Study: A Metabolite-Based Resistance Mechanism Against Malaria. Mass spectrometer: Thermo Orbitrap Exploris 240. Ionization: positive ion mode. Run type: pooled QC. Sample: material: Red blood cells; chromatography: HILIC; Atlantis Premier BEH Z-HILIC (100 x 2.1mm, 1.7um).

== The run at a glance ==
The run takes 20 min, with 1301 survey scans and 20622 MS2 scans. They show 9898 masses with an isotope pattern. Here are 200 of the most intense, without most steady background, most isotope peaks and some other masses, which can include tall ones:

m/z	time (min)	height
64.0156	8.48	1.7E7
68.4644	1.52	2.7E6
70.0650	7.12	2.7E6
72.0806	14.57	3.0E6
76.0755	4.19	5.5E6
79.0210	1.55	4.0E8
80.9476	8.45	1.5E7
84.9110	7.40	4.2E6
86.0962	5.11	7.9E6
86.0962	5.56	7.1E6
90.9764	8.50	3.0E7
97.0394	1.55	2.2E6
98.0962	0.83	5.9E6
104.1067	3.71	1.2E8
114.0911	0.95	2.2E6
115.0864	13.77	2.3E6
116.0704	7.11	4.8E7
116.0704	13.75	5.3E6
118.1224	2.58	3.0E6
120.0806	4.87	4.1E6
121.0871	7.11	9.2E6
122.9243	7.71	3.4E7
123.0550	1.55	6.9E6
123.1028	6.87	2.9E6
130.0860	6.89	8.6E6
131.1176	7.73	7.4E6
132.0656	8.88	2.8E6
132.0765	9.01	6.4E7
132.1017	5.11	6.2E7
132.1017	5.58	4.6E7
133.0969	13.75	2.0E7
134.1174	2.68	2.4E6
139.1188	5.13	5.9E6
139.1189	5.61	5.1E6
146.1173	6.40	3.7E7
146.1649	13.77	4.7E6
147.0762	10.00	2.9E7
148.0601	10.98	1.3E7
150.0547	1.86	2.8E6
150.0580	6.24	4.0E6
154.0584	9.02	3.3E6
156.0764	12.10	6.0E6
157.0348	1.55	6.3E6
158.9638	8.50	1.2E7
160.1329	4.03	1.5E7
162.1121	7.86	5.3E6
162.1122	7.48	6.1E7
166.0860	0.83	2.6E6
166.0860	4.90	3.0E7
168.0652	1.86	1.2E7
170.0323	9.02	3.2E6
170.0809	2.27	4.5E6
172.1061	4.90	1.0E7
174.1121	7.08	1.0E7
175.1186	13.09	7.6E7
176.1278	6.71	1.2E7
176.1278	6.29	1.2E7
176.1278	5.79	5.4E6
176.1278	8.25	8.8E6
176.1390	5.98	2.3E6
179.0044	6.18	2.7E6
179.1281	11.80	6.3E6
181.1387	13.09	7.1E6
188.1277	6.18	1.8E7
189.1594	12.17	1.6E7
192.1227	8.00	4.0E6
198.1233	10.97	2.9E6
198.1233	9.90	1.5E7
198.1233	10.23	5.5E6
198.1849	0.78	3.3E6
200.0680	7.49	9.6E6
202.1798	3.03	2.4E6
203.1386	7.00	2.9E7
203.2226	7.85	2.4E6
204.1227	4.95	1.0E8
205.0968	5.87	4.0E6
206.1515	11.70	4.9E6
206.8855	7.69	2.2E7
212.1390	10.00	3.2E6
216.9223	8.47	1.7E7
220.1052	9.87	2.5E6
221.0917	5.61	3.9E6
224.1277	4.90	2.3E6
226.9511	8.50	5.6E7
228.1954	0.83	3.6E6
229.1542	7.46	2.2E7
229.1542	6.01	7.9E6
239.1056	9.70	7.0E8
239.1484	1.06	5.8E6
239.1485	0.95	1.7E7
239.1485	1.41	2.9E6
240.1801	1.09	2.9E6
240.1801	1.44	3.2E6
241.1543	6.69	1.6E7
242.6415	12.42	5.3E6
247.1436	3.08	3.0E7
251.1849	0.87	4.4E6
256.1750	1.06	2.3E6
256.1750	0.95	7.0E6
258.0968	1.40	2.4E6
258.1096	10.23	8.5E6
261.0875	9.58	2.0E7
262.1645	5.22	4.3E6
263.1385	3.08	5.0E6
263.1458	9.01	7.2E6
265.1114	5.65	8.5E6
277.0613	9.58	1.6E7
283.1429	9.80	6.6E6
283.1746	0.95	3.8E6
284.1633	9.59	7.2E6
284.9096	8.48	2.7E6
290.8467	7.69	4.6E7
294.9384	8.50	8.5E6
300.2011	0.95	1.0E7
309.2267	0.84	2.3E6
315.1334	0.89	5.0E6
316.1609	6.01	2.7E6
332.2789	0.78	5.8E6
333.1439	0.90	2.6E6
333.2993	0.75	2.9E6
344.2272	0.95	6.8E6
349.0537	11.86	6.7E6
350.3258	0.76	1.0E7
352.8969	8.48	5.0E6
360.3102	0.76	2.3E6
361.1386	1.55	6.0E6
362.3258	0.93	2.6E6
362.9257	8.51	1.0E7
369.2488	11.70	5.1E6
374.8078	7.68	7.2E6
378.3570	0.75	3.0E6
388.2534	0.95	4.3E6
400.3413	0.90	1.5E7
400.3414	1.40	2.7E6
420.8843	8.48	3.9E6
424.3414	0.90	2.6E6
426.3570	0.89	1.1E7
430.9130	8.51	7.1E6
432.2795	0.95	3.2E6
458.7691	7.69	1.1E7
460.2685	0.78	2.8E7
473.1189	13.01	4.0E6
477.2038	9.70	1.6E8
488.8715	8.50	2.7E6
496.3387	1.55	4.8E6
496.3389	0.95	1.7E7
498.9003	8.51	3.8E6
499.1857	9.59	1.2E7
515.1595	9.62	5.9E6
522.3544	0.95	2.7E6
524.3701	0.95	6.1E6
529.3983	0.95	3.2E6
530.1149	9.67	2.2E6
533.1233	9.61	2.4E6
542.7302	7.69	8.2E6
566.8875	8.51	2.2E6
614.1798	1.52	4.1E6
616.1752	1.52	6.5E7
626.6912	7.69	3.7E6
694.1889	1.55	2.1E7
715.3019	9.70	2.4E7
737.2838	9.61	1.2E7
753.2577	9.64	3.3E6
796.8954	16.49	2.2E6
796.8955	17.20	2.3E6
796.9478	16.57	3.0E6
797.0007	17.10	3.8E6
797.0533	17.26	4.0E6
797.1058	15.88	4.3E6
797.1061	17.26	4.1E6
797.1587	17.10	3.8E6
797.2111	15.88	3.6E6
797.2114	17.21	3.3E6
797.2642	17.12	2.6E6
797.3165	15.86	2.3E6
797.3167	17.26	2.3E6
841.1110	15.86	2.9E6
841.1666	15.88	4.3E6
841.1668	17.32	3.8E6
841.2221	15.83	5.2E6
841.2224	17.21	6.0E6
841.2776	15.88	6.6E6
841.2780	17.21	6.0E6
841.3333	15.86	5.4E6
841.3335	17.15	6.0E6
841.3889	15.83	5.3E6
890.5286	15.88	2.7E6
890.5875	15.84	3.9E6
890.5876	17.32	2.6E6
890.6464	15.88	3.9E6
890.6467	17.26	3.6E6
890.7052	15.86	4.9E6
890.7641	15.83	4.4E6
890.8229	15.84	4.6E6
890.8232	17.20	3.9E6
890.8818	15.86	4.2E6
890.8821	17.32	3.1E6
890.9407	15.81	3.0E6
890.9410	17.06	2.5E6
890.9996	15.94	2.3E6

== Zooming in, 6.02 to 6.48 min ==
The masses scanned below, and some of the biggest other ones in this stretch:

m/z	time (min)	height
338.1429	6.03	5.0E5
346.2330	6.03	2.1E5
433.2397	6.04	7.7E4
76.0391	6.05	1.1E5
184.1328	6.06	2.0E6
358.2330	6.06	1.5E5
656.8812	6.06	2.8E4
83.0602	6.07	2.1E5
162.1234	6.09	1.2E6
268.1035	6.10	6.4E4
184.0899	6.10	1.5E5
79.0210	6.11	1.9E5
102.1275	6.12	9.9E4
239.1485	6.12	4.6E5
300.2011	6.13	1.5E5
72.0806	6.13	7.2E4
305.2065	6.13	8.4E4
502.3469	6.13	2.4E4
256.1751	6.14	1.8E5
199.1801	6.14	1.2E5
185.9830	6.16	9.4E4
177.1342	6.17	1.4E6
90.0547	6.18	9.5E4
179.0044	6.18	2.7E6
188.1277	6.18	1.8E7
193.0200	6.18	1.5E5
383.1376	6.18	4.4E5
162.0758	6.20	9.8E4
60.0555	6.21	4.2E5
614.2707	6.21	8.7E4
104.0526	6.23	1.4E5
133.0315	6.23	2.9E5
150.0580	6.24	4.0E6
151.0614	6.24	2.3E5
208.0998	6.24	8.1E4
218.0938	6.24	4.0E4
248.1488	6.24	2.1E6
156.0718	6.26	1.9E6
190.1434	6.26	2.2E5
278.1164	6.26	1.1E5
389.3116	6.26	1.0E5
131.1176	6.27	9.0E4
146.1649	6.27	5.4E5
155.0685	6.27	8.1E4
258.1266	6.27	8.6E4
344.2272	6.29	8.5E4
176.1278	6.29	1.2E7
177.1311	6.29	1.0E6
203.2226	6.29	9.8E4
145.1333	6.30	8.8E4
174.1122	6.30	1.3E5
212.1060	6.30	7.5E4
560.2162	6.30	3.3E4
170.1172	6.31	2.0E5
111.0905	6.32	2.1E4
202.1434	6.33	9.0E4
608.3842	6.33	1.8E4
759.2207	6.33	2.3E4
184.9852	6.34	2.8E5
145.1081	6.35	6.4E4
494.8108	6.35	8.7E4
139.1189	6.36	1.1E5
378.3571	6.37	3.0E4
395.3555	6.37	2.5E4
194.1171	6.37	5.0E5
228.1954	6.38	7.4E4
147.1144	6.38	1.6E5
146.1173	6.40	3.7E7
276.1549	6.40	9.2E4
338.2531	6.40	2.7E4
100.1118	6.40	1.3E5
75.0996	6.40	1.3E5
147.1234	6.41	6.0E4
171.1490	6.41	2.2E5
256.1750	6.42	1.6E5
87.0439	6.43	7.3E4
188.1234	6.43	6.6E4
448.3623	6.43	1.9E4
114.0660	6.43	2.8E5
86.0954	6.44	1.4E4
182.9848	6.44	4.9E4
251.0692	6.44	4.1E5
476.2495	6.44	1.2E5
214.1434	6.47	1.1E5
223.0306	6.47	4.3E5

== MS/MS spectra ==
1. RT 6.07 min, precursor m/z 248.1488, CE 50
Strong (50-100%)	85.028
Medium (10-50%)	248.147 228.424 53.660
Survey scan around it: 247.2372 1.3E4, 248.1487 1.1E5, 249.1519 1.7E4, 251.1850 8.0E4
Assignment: The ion is C11H22NO5+. This scan alone may not settle the call.

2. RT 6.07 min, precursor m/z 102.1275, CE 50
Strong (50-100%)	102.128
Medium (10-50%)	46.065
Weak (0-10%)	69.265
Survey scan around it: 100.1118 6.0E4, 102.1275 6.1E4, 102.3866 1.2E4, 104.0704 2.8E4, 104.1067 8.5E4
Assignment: [M+H]+ of C6H15N, probably Triethylamine, CCN(CC)CC. This scan alone may not settle the call.
Ranked candidates for C6H15N [M+H]+:
Triethylamine, CCN(CC)CC, p=0.76
none of these, p=0.24

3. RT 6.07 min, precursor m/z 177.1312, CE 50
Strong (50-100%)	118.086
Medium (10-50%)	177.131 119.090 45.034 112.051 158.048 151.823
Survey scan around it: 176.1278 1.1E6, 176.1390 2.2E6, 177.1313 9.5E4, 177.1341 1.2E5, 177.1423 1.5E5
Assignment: Ion C8H18NO3+, likely [M+H]+ of C8H17NO3; structure open. The selected precursor is its M+1 isotope peak. The spectrum may be mixed.

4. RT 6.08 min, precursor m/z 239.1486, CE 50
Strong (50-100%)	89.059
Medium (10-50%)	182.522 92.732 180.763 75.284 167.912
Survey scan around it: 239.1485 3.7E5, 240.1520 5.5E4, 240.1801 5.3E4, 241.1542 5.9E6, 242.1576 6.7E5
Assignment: Tentatively pentaethylene glycol, OCCOCCOCCOCCOCCO (C10H22O6, [M+H]+). This scan alone may not settle the call.
Ranked candidates for C10H22O6 [M+H]+:
pentaethylene glycol, OCCOCCOCCOCCOCCO, p=0.61
none of these, p=0.39

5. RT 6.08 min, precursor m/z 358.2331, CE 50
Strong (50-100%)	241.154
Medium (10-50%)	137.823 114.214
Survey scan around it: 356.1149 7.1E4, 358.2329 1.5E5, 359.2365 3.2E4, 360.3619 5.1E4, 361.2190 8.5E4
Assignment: Tentative composition C17H32N3O5+. This scan alone may not settle the call.

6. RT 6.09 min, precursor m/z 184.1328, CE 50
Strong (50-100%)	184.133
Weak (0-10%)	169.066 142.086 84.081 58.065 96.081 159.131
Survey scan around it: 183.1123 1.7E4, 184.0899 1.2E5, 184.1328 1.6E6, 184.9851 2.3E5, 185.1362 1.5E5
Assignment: The ion is C10H18NO2+.

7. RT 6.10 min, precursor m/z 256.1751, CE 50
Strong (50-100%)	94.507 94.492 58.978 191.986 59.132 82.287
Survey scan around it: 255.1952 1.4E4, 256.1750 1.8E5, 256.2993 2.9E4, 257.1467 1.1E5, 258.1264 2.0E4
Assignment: The ion is C10H26NO6+. Another ion of the same compound would help confirm this. Some main peaks are unassigned, so the spectrum may be mixed.

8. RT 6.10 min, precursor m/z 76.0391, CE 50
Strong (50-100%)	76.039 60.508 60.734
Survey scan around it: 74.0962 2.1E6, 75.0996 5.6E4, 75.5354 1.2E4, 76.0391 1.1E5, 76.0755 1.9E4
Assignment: The ion is C2H6NO2+. This scan alone may not settle the call. Some main peaks are unassigned, so the spectrum may be mixed.

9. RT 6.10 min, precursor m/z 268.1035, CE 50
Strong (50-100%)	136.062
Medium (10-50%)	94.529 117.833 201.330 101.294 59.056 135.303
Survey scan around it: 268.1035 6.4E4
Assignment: The ion is C10H14N5O4+. This scan alone may not settle the call.
Ranked candidates for C10H13N5O4 [M+H]+:
2-(hydroxymethyl)-5-(2-imino-1H-purin-9-yl)oxolane-3,4-diol, N=c1nc2c(c[nH]1)ncn2C1OC(CO)C(O)C1O, p=0.25
2-(6-aminopurin-9-yl)oxane-3,4,5-triol, Nc1ncnc2c1ncn2C1OCC(O)C(O)C1O, p=0.08
Adenosine, Nc1ncnc2c1ncn2C1OC(CO)C(O)C1O, p=0.07
Nc1nncc2c1ncn2C1OC(CO)C(O)C1O, p=0.04
none of these, p=0.56

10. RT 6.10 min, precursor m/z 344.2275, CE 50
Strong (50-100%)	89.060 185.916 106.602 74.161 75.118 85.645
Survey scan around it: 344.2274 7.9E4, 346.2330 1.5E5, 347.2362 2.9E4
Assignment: Tentative composition C14H34NO8+. This scan alone may not settle the call. Some main peaks are unassigned, so the spectrum may be mixed.

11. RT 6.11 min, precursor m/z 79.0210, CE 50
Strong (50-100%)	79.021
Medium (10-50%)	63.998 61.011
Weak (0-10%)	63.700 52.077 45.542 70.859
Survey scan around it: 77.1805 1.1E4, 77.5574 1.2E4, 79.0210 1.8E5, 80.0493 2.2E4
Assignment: Tentatively Dimethyl sulfoxide, C[S+](C)[O-] or a related isomer (C2H6OS, [M+H]+).
Ranked candidates for C2H6OS [M+H]+:
Dimethyl sulfoxide, C[S+](C)[O-], p=0.34
2-Mercaptoethanol, OCCS, p=0.18
none of these, p=0.48

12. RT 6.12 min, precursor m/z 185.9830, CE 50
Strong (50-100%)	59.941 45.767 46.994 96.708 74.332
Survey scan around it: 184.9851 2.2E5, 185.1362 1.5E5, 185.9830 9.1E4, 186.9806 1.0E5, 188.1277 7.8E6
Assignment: Reads as inorganic or metal-containing ion. This scan alone may not settle the call. The spectrum may be mixed.

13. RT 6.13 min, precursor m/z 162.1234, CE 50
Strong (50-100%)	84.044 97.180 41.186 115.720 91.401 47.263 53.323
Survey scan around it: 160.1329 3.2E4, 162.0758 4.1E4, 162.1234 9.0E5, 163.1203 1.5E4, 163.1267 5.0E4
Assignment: The ion is C6H16N3O2+. This scan alone may not settle the call. Some main peaks are unassigned, so the spectrum may be mixed.

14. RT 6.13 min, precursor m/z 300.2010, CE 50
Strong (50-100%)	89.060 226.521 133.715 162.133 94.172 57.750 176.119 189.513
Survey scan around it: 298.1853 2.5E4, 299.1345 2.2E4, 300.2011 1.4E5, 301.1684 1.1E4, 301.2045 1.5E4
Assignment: Tentative composition C12H30NO7+. This scan alone may not settle the call. Some main peaks are unassigned, so the spectrum may be mixed.

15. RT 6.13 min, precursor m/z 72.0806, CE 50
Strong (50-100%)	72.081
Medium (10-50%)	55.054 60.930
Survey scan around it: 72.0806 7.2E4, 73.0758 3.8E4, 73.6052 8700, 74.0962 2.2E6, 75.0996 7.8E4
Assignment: The ion is C4H10N+. This scan alone may not settle the call.

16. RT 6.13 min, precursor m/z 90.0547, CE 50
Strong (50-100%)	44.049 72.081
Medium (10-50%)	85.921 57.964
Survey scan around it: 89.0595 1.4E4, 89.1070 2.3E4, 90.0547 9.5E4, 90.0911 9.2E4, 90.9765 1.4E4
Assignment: Ion C3H8NO2+, likely [M+H]+ of C3H7NO2; structure open.
Ranked candidates for C3H7NO2 [M+H]+:
beta-Alanine, NCCC(=O)O, p=0.34
none of these, p=0.66

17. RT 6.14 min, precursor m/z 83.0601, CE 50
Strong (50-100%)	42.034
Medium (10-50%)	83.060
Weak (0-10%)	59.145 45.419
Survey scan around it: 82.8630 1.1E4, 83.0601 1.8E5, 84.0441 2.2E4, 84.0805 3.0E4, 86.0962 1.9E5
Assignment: The ion is C4H7N2+. This scan alone may not settle the call.

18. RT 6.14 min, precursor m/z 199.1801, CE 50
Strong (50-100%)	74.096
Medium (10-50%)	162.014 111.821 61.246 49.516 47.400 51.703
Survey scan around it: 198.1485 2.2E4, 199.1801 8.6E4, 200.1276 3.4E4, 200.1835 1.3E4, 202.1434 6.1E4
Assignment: The ion is C11H23N2O+. This scan alone may not settle the call. Some main peaks are unassigned, so the spectrum may be mixed.

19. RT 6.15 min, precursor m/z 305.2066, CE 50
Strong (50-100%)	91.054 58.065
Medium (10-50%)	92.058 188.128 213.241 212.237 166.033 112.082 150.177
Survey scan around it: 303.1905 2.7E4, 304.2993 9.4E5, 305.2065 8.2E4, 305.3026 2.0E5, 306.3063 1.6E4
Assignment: Tentative composition C14H29N2O5+. The spectrum may be mixed.

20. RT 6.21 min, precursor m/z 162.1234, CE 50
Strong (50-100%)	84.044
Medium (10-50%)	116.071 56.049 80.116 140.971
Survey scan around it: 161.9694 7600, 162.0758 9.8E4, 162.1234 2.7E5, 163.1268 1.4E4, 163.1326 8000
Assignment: Peaks explained: 116.071 C5H10NO2+, 84.044 C4H6NO+, 56.049 C3H6N+. The ion is C6H16N3O2+.

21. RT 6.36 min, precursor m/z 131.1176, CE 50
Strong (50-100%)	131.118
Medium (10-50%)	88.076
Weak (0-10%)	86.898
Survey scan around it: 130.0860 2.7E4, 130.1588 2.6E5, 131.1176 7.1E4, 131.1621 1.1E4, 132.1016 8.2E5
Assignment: Ion C6H15N2O+, likely [M+H]+ of C6H14N2O; structure open. This scan alone may not settle the call.
Ranked candidates for C6H14N2O [M+H]+:
1-Piperazineethanol, OCCN1CCNCC1, p=0.23
none of these, p=0.77

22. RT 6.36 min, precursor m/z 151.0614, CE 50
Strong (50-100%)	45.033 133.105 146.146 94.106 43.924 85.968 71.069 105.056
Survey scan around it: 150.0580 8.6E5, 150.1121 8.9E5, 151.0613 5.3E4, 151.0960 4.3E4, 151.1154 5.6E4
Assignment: The ion is C5H12NO2S+. The selected precursor is its M+1 isotope peak. The spectrum may be mixed.

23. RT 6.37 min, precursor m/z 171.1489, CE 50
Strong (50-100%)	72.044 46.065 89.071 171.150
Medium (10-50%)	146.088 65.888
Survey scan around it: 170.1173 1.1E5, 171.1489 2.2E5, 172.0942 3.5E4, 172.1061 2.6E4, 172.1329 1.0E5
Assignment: Ion C9H19N2O+, likely [M+H]+ of C9H18N2O; structure open.
Ranked candidates for C9H18N2O [M+H]+:
3-Cyclohexyl-1,1-dimethylurea, CN(C)C(=O)NC1CCCCC1, p=0.15
none of these, p=0.85

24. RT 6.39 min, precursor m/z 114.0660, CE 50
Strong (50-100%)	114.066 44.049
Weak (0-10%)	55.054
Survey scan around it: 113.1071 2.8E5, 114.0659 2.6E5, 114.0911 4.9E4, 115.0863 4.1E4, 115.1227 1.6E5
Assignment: Ion C4H8N3O+, likely [M+H]+ of C4H7N3O; structure open. This scan alone may not settle the call.
Ranked candidates for C4H7N3O [M+H]+:
Creatinine, CN1CC(=O)NC1=N, p=0.33
none of these, p=0.67

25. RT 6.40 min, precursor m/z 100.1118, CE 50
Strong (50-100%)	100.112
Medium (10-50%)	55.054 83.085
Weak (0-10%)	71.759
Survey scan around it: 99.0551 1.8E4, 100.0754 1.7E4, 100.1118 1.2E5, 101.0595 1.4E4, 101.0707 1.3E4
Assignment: Assigned product ions: 83.085 C6H11+, 55.054 C4H7+. The ion is C6H14N+.

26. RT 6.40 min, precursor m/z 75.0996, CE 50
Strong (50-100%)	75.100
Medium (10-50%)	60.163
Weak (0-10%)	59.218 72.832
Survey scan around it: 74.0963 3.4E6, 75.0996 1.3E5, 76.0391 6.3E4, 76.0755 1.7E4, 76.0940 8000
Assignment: The ion is C4H12N+. The selected precursor is its M+1 isotope peak.

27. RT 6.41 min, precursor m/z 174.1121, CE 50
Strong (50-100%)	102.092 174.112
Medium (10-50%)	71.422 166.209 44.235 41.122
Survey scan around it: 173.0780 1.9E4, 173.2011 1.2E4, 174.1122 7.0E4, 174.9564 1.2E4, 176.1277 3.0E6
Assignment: The ion is C8H16NO3+. This scan alone may not settle the call.

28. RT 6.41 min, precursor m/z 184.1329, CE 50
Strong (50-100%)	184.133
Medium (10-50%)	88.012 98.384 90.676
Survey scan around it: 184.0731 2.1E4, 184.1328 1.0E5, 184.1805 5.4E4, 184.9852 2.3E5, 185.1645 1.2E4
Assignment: The ion is C10H18NO2+. This scan alone may not settle the call.

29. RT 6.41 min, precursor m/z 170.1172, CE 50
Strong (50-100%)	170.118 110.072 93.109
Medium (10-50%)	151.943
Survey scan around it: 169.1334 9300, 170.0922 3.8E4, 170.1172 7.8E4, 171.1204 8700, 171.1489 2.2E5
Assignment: Tentative composition C9H16NO2+.

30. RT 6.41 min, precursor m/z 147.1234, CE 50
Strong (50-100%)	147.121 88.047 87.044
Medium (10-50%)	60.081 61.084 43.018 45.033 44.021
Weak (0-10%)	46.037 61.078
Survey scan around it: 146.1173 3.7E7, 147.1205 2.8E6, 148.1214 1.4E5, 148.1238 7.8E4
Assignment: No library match. Formula: undetermined. By mass alone: 60.081 C3H10N+.

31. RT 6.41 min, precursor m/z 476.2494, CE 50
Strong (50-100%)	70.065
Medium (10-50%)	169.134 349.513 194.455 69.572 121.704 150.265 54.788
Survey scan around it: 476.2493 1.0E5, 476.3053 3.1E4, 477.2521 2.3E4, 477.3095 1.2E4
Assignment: Ion C23H34N5O6+, likely [M+H]+ of C23H33N5O6; structure open. This scan alone may not settle the call.
Ranked candidates for C23H33N5O6 [M+H]+:
Pro-Val-Asn-Phe, CC(C)C(NC(=O)C1CCCN1)C(=O)NC(CC(N)=O)C(=O)NC(Cc1ccccc1)C(=O)O, p=0.18
CC(C)C(NC(=O)C1CCCN1)C(=O)NC(Cc1ccccc1)C(=O)NC(CC(N)=O)C(=O)O (in silico), p=0.03
none of these, p=0.79

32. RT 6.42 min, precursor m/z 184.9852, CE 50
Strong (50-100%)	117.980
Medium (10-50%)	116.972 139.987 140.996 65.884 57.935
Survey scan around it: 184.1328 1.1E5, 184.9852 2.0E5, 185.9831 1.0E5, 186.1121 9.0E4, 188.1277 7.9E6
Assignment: Reads as inorganic or metal-containing ion.

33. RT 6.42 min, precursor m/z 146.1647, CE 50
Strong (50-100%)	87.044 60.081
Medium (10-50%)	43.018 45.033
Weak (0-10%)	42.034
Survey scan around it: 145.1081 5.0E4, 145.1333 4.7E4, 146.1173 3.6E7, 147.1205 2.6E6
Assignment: The ion is C7H20N3+. The spectrum may be mixed.

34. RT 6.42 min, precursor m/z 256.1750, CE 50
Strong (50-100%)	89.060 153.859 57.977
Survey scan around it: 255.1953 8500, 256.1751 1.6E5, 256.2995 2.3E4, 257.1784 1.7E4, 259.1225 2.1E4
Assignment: The ion is C10H26NO6+. Another ion of the same compound would help confirm this.

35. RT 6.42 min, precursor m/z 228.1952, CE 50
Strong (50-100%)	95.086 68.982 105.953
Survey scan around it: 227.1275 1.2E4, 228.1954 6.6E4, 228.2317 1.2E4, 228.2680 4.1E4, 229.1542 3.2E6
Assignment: The ion is C13H26NO2+. The spectrum may be mixed.

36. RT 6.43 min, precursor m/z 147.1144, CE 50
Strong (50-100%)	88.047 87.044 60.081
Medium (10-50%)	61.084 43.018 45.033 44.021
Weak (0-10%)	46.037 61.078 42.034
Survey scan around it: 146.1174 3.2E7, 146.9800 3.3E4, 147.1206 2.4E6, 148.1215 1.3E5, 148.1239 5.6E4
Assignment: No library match. Formula: undetermined. By mass alone: 87.044 C4H7O2+, 60.081 C3H10N+, 45.033 C2H5O+, 43.018 C2H3O+. The spectrum may be mixed.

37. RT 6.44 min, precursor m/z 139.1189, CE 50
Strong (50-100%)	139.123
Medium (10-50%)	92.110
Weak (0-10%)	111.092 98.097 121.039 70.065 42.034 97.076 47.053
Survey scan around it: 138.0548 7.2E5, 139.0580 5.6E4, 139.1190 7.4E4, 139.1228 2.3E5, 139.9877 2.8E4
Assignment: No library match. Formula: undetermined. The spectrum may be mixed.

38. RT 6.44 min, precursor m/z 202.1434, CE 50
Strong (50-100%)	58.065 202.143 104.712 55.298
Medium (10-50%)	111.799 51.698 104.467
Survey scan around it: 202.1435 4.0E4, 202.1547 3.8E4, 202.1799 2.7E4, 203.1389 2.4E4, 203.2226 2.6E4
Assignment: The ion is C10H20NO3+. This scan alone may not settle the call. Some main peaks are unassigned, so the spectrum may be mixed. The spectrum may be mixed.

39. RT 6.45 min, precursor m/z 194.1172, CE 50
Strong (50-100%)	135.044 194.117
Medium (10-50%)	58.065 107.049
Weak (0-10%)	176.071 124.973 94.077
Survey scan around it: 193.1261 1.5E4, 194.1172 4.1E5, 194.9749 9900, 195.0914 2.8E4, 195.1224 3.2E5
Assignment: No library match. Formula: undetermined. Losses from the precursor: C3H9N to 135.044. By mass alone: 107.049 C7H7O+, 58.065 C3H8N+.

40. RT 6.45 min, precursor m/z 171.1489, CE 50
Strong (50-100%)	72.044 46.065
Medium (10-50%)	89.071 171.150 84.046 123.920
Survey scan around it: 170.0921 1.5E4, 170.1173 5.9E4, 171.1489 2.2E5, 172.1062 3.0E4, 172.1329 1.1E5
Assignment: Ion C9H19N2O+, likely [M+H]+ of C9H18N2O; structure open.

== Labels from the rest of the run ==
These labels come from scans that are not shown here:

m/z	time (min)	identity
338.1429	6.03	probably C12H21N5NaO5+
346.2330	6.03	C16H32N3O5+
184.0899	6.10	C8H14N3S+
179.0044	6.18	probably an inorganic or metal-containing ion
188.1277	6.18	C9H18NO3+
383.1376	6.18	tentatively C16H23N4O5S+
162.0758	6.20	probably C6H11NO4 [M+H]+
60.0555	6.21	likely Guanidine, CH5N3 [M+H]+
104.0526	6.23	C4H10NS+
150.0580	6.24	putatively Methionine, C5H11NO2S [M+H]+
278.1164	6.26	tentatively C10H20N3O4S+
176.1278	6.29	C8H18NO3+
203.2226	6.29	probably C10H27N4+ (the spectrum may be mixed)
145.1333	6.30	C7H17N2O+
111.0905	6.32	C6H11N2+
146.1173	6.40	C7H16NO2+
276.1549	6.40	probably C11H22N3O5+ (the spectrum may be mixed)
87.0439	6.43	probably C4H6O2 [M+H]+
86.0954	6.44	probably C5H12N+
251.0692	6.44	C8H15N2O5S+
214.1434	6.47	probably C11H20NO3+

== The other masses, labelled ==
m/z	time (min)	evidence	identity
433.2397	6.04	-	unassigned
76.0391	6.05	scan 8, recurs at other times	probably C2H6NO2+ (the spectrum may be mixed) (perhaps background, or a peak's tail)
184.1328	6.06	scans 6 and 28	C10H18NO2+
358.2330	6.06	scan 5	tentatively C17H32N3O5+
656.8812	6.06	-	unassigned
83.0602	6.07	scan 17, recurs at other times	probably C4H7N2+ (perhaps background, or a peak's tail)
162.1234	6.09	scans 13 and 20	probably C6H16N3O2+ (the spectrum may be mixed)
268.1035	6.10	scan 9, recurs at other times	probably C10H14N5O4+ (perhaps background, or a peak's tail)
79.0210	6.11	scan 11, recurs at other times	tentatively Dimethyl sulfoxide or an isomer, C2H6OS [M+H]+, usually a lab contaminant (perhaps background, or a peak's tail)
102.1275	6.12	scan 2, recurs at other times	likely Triethylamine, C6H15N [M+H]+, usually a lab contaminant (perhaps background, or a peak's tail)
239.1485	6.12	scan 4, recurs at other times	tentatively pentaethylene glycol, C10H22O6 [M+H]+, usually a lab contaminant (perhaps background, or a peak's tail)
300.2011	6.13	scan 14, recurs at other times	tentatively C12H30NO7+ (the spectrum may be mixed) (perhaps background, or a peak's tail)
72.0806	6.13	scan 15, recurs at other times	probably C4H10N+ (perhaps background, or a peak's tail)
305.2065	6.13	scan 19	tentatively C14H29N2O5+ (the spectrum may be mixed)
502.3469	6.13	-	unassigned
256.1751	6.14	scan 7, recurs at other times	probably C10H26NO6+ (the spectrum may be mixed) (perhaps background, or a peak's tail)
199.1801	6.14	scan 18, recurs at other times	probably C11H23N2O+ (the spectrum may be mixed) (perhaps background, or a peak's tail)
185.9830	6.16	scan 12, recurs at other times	probably an inorganic or metal-containing ion (perhaps background, or a peak's tail)
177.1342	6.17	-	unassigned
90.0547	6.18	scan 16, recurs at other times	probably C3H7NO2 [M+H]+ (perhaps background, or a peak's tail)
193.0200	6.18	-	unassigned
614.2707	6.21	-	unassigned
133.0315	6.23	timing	probably [M+H-NH3]+ of the molecule that gives 150.0580 (putatively Methionine)
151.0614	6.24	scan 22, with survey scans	probably an isotope peak of 150.0580
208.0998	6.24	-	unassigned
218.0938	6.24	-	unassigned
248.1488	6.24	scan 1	probably C11H22NO5+
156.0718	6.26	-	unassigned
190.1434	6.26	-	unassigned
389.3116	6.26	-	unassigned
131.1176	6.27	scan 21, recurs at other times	probably C6H14N2O [M+H]+ (perhaps background, or a peak's tail)
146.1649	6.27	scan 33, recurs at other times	probably C7H20N3+ (the spectrum may be mixed) (perhaps background, or a peak's tail)
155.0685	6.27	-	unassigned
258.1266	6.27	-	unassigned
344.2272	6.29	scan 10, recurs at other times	tentatively C14H34NO8+ (the spectrum may be mixed) (perhaps background, or a peak's tail)
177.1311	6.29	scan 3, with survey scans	probably an isotope peak of 176.1278
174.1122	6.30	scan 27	probably C8H16NO3+
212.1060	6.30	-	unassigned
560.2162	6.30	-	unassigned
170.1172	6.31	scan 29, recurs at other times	tentatively C9H16NO2+ (perhaps background, or a peak's tail)
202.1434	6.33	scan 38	probably C10H20NO3+ (the spectrum may be mixed)
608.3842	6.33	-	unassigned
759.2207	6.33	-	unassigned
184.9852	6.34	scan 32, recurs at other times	probably an inorganic or metal-containing ion (perhaps background, or a peak's tail)
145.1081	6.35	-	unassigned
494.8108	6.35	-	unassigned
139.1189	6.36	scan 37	unassigned
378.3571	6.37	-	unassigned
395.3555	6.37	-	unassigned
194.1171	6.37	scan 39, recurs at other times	unassigned (perhaps background, or a peak's tail)
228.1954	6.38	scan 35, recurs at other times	probably C13H26NO2+ (the spectrum may be mixed) (perhaps background, or a peak's tail)
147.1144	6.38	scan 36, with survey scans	probably an isotope peak of 146.1173
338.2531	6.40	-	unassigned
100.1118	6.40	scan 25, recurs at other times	C6H14N+ (perhaps background, or a peak's tail)
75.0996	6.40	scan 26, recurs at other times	perhaps an isotope peak of C4H12N+ (perhaps background, or a peak's tail)
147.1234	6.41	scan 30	unassigned
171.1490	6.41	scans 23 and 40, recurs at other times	probably C9H18N2O [M+H]+ (perhaps background, or a peak's tail)
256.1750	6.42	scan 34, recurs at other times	probably C10H26NO6+ (perhaps background, or a peak's tail)
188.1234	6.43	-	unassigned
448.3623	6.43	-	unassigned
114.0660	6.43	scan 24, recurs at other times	probably C4H7N3O [M+H]+ (perhaps background, or a peak's tail)
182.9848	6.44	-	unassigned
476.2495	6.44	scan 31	probably C23H33N5O6 [M+H]+
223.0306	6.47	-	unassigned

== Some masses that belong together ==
- At 6.24 min, 2 masses probably come from one molecule, putatively Methionine (C5H11NO2S): 150.0580 [M+H]+ and 133.0315 [M+H-NH3]+.